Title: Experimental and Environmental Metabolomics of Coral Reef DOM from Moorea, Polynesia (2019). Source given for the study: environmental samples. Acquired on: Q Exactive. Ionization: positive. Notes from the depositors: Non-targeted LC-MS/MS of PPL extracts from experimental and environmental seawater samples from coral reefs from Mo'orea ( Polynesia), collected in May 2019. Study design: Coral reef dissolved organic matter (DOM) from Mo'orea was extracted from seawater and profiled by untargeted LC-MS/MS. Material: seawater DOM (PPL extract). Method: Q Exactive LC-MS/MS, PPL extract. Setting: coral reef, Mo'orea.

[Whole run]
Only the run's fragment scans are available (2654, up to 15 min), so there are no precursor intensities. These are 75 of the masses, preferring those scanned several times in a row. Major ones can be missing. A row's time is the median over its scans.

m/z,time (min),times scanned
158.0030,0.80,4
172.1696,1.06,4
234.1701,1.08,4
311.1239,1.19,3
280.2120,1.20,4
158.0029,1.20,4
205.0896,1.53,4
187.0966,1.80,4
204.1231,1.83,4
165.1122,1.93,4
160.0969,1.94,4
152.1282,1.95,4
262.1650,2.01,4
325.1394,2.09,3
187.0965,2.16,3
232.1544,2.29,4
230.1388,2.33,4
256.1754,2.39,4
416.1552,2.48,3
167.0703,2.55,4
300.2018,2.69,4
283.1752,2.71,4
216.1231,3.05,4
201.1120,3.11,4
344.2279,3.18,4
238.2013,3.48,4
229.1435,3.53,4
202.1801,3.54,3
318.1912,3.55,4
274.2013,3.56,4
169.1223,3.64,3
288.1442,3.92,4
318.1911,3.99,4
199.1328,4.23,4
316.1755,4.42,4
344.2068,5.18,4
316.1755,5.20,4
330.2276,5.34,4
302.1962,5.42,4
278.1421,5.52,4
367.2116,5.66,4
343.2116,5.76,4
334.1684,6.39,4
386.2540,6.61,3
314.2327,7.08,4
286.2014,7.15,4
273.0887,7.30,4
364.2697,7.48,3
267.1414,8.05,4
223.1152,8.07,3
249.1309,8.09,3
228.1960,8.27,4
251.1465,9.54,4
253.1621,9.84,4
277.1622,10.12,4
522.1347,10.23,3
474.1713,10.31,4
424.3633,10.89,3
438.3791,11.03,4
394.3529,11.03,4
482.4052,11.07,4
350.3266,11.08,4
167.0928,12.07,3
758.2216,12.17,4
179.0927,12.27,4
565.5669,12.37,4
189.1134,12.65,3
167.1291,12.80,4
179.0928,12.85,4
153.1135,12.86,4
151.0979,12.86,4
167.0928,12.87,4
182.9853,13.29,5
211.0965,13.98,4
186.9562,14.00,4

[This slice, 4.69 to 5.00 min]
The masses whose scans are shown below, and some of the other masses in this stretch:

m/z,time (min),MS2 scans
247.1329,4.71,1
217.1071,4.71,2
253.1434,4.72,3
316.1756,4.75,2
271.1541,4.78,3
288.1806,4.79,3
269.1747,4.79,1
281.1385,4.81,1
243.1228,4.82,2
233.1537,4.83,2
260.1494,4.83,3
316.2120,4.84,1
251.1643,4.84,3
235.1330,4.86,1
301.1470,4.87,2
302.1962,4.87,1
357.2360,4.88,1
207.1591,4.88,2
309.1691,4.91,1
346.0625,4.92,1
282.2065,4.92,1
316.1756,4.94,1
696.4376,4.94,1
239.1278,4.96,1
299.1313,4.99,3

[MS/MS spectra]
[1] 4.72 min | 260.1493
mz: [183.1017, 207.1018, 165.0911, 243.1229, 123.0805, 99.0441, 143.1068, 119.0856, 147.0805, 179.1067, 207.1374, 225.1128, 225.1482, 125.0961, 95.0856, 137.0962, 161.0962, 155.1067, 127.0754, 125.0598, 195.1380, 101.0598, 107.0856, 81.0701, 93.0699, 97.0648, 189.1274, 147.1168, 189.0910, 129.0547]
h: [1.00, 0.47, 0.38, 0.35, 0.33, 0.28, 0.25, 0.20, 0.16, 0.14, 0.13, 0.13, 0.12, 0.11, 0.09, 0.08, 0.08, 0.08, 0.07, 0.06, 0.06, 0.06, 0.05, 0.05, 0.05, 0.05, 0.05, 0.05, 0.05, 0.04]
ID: Assigned product ions: 207.1018 C12H15O3+, 183.1017 C10H15O3+, 165.0911 C10H13O2+. Composition C12H22NO5+; not identified further. (p = 1.00)

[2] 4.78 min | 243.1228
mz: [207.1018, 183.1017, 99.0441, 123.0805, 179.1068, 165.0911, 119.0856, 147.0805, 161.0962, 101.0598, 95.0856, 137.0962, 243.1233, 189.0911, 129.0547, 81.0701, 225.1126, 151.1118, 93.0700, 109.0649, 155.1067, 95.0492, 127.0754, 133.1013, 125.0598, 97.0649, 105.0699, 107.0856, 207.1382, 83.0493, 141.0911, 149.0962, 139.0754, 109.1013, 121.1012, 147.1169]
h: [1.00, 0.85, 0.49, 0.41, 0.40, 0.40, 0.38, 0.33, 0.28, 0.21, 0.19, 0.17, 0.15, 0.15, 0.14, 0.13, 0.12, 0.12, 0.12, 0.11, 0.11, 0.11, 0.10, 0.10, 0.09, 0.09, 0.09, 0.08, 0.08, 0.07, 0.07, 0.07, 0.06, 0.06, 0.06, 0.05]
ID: Composition C12H19O5+; not identified further. (p = 1.00)

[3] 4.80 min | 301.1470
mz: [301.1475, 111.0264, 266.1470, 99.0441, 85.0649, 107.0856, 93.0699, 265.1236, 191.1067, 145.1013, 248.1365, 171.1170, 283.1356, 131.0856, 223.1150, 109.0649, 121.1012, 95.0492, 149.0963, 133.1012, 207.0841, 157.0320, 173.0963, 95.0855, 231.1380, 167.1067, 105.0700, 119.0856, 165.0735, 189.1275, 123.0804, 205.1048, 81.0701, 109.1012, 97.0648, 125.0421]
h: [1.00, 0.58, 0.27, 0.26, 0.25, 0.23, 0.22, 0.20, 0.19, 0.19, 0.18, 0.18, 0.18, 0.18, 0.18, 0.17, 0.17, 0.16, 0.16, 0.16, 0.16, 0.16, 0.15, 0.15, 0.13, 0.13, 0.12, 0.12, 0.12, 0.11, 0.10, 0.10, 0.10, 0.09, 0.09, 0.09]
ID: Losses from the precursor: H2O to 283.1356. Small ions: 145.1013 C11H13+, 107.0856 C8H11+, 99.0441 C5H7O2+, 93.0699 C7H9+, 85.0649 C5H9O+.

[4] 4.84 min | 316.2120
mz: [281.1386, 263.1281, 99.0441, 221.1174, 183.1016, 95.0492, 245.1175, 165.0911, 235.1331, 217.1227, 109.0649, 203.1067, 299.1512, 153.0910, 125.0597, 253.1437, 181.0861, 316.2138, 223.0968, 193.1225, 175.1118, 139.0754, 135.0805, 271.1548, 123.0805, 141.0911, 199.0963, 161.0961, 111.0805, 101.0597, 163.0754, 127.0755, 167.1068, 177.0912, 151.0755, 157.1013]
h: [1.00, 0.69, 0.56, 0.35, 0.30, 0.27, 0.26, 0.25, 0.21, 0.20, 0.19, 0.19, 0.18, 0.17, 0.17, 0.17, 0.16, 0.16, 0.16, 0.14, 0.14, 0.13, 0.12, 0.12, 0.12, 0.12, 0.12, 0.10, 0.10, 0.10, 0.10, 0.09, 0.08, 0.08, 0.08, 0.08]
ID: Losses from the precursor: C2H7N to 271.1548. Best ion formula, uncertain: C16H30NO5+. A better scan would help confirm this. (p = 0.83).
Candidates for C16H26O5 [M+NH4]+, with the chance of each: Artemether, COC1OC2OC3(C)CCC4C(C)CCC(C1C)C24OO3, p=0.17 | none of these, p=0.83

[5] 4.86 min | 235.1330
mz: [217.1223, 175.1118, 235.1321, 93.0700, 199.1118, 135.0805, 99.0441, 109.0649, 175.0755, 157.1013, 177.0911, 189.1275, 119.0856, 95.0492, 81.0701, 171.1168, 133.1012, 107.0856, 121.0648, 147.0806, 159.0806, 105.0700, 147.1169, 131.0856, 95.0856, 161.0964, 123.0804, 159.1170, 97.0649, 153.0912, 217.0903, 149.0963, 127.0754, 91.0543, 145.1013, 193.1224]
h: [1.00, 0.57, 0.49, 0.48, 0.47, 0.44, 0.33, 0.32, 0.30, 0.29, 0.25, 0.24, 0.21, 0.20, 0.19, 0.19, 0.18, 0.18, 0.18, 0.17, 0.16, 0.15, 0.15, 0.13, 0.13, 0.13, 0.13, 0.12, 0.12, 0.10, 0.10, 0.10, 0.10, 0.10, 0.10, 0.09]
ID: Composition C14H19O3+; not identified further. (p = 1.00)

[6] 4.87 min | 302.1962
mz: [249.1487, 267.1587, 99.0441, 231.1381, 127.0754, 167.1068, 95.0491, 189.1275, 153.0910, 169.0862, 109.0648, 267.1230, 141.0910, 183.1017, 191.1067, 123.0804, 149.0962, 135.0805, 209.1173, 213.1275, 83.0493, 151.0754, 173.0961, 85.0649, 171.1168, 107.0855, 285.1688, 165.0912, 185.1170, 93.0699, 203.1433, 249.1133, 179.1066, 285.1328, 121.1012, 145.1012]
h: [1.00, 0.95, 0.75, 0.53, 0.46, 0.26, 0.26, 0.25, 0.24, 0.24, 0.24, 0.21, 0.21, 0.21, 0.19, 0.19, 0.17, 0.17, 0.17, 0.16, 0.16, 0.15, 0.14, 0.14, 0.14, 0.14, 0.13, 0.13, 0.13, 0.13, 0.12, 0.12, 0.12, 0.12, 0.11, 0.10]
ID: Composition C15H28NO5+; not identified further. (p = 1.00)

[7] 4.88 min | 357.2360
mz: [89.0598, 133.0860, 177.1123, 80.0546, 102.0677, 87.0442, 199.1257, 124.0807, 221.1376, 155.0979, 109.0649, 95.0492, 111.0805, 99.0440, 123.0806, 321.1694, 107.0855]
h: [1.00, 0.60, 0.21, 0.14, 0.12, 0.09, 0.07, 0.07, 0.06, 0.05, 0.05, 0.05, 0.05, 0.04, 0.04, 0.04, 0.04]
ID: Small ions: 109.0649 C7H9O+, 89.0598 C4H9O2+, 87.0442 C4H7O2+.

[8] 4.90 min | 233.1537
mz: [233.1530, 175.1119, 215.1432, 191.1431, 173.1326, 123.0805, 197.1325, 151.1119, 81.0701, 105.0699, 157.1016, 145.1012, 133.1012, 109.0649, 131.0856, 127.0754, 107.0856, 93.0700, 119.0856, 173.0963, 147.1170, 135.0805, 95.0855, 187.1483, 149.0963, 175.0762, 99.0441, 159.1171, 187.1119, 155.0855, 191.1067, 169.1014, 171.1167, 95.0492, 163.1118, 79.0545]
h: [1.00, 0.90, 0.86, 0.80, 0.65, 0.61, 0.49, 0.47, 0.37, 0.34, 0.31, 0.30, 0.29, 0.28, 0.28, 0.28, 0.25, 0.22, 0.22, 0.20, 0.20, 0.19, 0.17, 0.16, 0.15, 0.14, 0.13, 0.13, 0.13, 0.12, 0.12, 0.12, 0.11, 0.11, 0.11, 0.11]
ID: Composition C15H21O2+; not identified further. (p = 1.00)

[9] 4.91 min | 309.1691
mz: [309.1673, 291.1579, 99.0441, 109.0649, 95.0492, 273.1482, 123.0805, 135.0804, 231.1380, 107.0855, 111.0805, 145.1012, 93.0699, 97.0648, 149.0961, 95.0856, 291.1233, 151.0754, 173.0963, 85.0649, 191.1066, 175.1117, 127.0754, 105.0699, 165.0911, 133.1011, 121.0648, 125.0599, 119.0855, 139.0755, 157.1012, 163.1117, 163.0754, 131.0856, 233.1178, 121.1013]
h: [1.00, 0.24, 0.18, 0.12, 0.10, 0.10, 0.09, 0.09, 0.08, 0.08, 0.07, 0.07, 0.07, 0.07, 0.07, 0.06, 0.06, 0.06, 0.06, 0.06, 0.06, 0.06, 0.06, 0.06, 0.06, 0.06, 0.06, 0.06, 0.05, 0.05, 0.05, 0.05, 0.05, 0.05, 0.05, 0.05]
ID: Losses from the precursor: H2O to 291.1579, 2 H2O to 273.1482, C6H10O4 to 163.1117. Small ions: 135.0804 C9H11O+, 109.0649 C7H9O+, 107.0855 C8H11+, 99.0441 C5H7O2+, 95.0492 C6H7O+.

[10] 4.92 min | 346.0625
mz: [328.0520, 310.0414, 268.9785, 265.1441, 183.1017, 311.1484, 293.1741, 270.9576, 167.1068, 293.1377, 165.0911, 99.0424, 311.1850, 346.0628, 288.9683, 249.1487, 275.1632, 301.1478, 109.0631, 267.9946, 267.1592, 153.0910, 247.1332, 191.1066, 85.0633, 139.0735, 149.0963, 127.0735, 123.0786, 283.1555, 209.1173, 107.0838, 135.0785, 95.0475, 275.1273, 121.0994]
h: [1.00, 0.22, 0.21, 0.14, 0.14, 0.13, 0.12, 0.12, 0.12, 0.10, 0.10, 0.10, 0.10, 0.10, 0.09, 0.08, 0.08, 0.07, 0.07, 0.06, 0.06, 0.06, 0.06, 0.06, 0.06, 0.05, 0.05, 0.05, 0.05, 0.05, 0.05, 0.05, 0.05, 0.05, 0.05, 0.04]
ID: Reads as metal adduct ion. (p = 0.52)

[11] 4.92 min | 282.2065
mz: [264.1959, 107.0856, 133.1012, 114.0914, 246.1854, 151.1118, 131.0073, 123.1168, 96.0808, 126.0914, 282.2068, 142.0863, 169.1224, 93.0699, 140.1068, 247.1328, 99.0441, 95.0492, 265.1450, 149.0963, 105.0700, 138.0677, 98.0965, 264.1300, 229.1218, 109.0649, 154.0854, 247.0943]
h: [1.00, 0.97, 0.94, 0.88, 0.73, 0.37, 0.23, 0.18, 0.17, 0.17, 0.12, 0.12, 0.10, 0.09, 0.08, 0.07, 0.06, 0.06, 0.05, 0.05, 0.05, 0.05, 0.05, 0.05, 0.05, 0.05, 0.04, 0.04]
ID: Fragments: 264.1959 C16H26NO2+, 246.1854 C16H24NO+, 151.1118 C10H15O+, 123.1168 C9H15+, 114.0914 C6H12NO+, 107.0856 C8H11+. Composition C16H28NO3+; not identified further. (p = 1.00)

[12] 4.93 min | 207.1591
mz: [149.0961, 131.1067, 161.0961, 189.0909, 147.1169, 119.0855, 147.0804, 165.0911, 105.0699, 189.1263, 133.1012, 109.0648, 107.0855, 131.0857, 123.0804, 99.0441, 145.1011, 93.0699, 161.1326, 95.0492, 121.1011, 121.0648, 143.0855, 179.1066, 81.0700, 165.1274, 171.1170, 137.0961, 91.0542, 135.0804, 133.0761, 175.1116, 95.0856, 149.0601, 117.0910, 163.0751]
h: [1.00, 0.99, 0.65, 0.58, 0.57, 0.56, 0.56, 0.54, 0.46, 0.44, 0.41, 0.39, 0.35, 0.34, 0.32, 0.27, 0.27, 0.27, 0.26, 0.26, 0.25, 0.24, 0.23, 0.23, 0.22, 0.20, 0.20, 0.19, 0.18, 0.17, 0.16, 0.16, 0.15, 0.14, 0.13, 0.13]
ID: Assigned product ions: 131.1067 C7H15O2+, 119.0855 C9H11+, 105.0699 C8H9+. Ion C10H23O4+, likely [M+H]+ of C10H22O4; structure open.

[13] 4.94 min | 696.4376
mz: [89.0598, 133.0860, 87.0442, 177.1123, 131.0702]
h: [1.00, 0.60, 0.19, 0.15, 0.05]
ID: Likely HO-PEG15-OH, OCCOCCOCCOCCOCCOCCOCCOCCOCCOCCOCCOCCOCCOCCOCCO (C30H62O16, [M+NH4]+). (p = 0.89). Class: Organooxygen compounds.
Candidates for C30H62O16 [M+NH4]+, with the chance of each: HO-PEG15-OH, OCCOCCOCCOCCOCCOCCOCCOCCOCCOCCOCCOCCOCCOCCOCCO, p=0.89 | none of these, p=0.11

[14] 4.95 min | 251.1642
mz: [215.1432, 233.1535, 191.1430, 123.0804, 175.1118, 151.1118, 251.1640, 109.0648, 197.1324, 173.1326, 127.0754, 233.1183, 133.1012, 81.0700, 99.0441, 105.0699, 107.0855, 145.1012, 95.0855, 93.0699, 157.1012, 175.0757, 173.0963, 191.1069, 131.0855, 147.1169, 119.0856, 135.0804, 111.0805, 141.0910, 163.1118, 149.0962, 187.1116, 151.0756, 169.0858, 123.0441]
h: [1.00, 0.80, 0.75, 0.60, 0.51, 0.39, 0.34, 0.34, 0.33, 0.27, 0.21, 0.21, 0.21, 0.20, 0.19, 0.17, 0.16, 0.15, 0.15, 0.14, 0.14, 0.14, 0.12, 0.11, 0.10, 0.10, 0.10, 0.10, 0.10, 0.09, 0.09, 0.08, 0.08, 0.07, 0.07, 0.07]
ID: Ion C15H23O3+, likely [M+H]+ of C15H22O3; structure open. (p = 0.76)

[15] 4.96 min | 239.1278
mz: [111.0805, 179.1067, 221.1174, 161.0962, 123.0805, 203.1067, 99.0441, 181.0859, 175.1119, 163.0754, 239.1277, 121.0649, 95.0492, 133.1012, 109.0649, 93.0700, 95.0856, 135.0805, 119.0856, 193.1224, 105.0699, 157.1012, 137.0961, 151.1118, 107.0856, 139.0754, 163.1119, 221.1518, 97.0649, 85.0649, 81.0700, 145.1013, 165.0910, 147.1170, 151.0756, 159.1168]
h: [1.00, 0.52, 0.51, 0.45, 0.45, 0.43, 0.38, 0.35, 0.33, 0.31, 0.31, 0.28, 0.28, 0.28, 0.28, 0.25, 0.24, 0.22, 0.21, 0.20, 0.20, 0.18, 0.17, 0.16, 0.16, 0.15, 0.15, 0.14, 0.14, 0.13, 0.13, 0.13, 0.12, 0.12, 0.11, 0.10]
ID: Ion C13H19O4+, likely [M+H]+ of C13H18O4; structure open. (p = 0.82)

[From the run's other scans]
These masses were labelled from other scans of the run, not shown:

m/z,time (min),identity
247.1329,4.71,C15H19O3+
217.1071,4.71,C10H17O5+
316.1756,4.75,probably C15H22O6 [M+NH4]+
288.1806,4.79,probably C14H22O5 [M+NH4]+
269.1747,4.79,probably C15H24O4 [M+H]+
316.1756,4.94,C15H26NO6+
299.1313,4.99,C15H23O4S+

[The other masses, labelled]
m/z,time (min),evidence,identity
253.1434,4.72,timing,probably [M+H-H2O]+ of the molecule that gives 288.1806 (C14H22O5)
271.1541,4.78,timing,probably [M+H]+ of the molecule that gives 288.1806 (C14H22O5)
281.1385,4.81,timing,probably [M+H-H2O]+ of the molecule that gives 316.1756 (C15H22O6)
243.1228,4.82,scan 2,C12H19O5+
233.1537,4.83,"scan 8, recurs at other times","C15H21O2+ (perhaps background, or a peak's tail)"
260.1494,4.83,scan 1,C12H22NO5+
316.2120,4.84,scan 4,tentatively C16H30NO5+
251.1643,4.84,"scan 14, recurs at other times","probably C15H22O3 [M+H]+ (perhaps background, or a peak's tail)"
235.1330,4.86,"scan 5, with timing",probably [M+H-2H2O]+ of the molecule that gives 288.1806 (C14H22O5)
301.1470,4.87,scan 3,unknown
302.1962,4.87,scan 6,C15H28NO5+
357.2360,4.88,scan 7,unknown
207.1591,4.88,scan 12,probably C10H22O4 [M+H]+
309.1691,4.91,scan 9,unknown
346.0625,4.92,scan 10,probably a metal adduct ion
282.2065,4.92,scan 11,C16H28NO3+
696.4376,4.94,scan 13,"likely HO-PEG15-OH, C30H62O16 [M+NH4]+, usually a lab contaminant"
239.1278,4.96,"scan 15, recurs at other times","probably C13H18O4 [M+H]+ (perhaps background, or a peak's tail)"

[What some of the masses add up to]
- At 4.75 min, 2 masses probably come from one molecule, C15H22O6: 316.1756 [M+NH4]+ and 281.1385 [M+H-H2O]+.
- At 4.79 min, 4 masses probably come from one molecule, C14H22O5: 288.1806 [M+NH4]+, 271.1541 [M+H]+, 253.1434 [M+H-H2O]+ and 235.1330 [M+H-2H2O]+.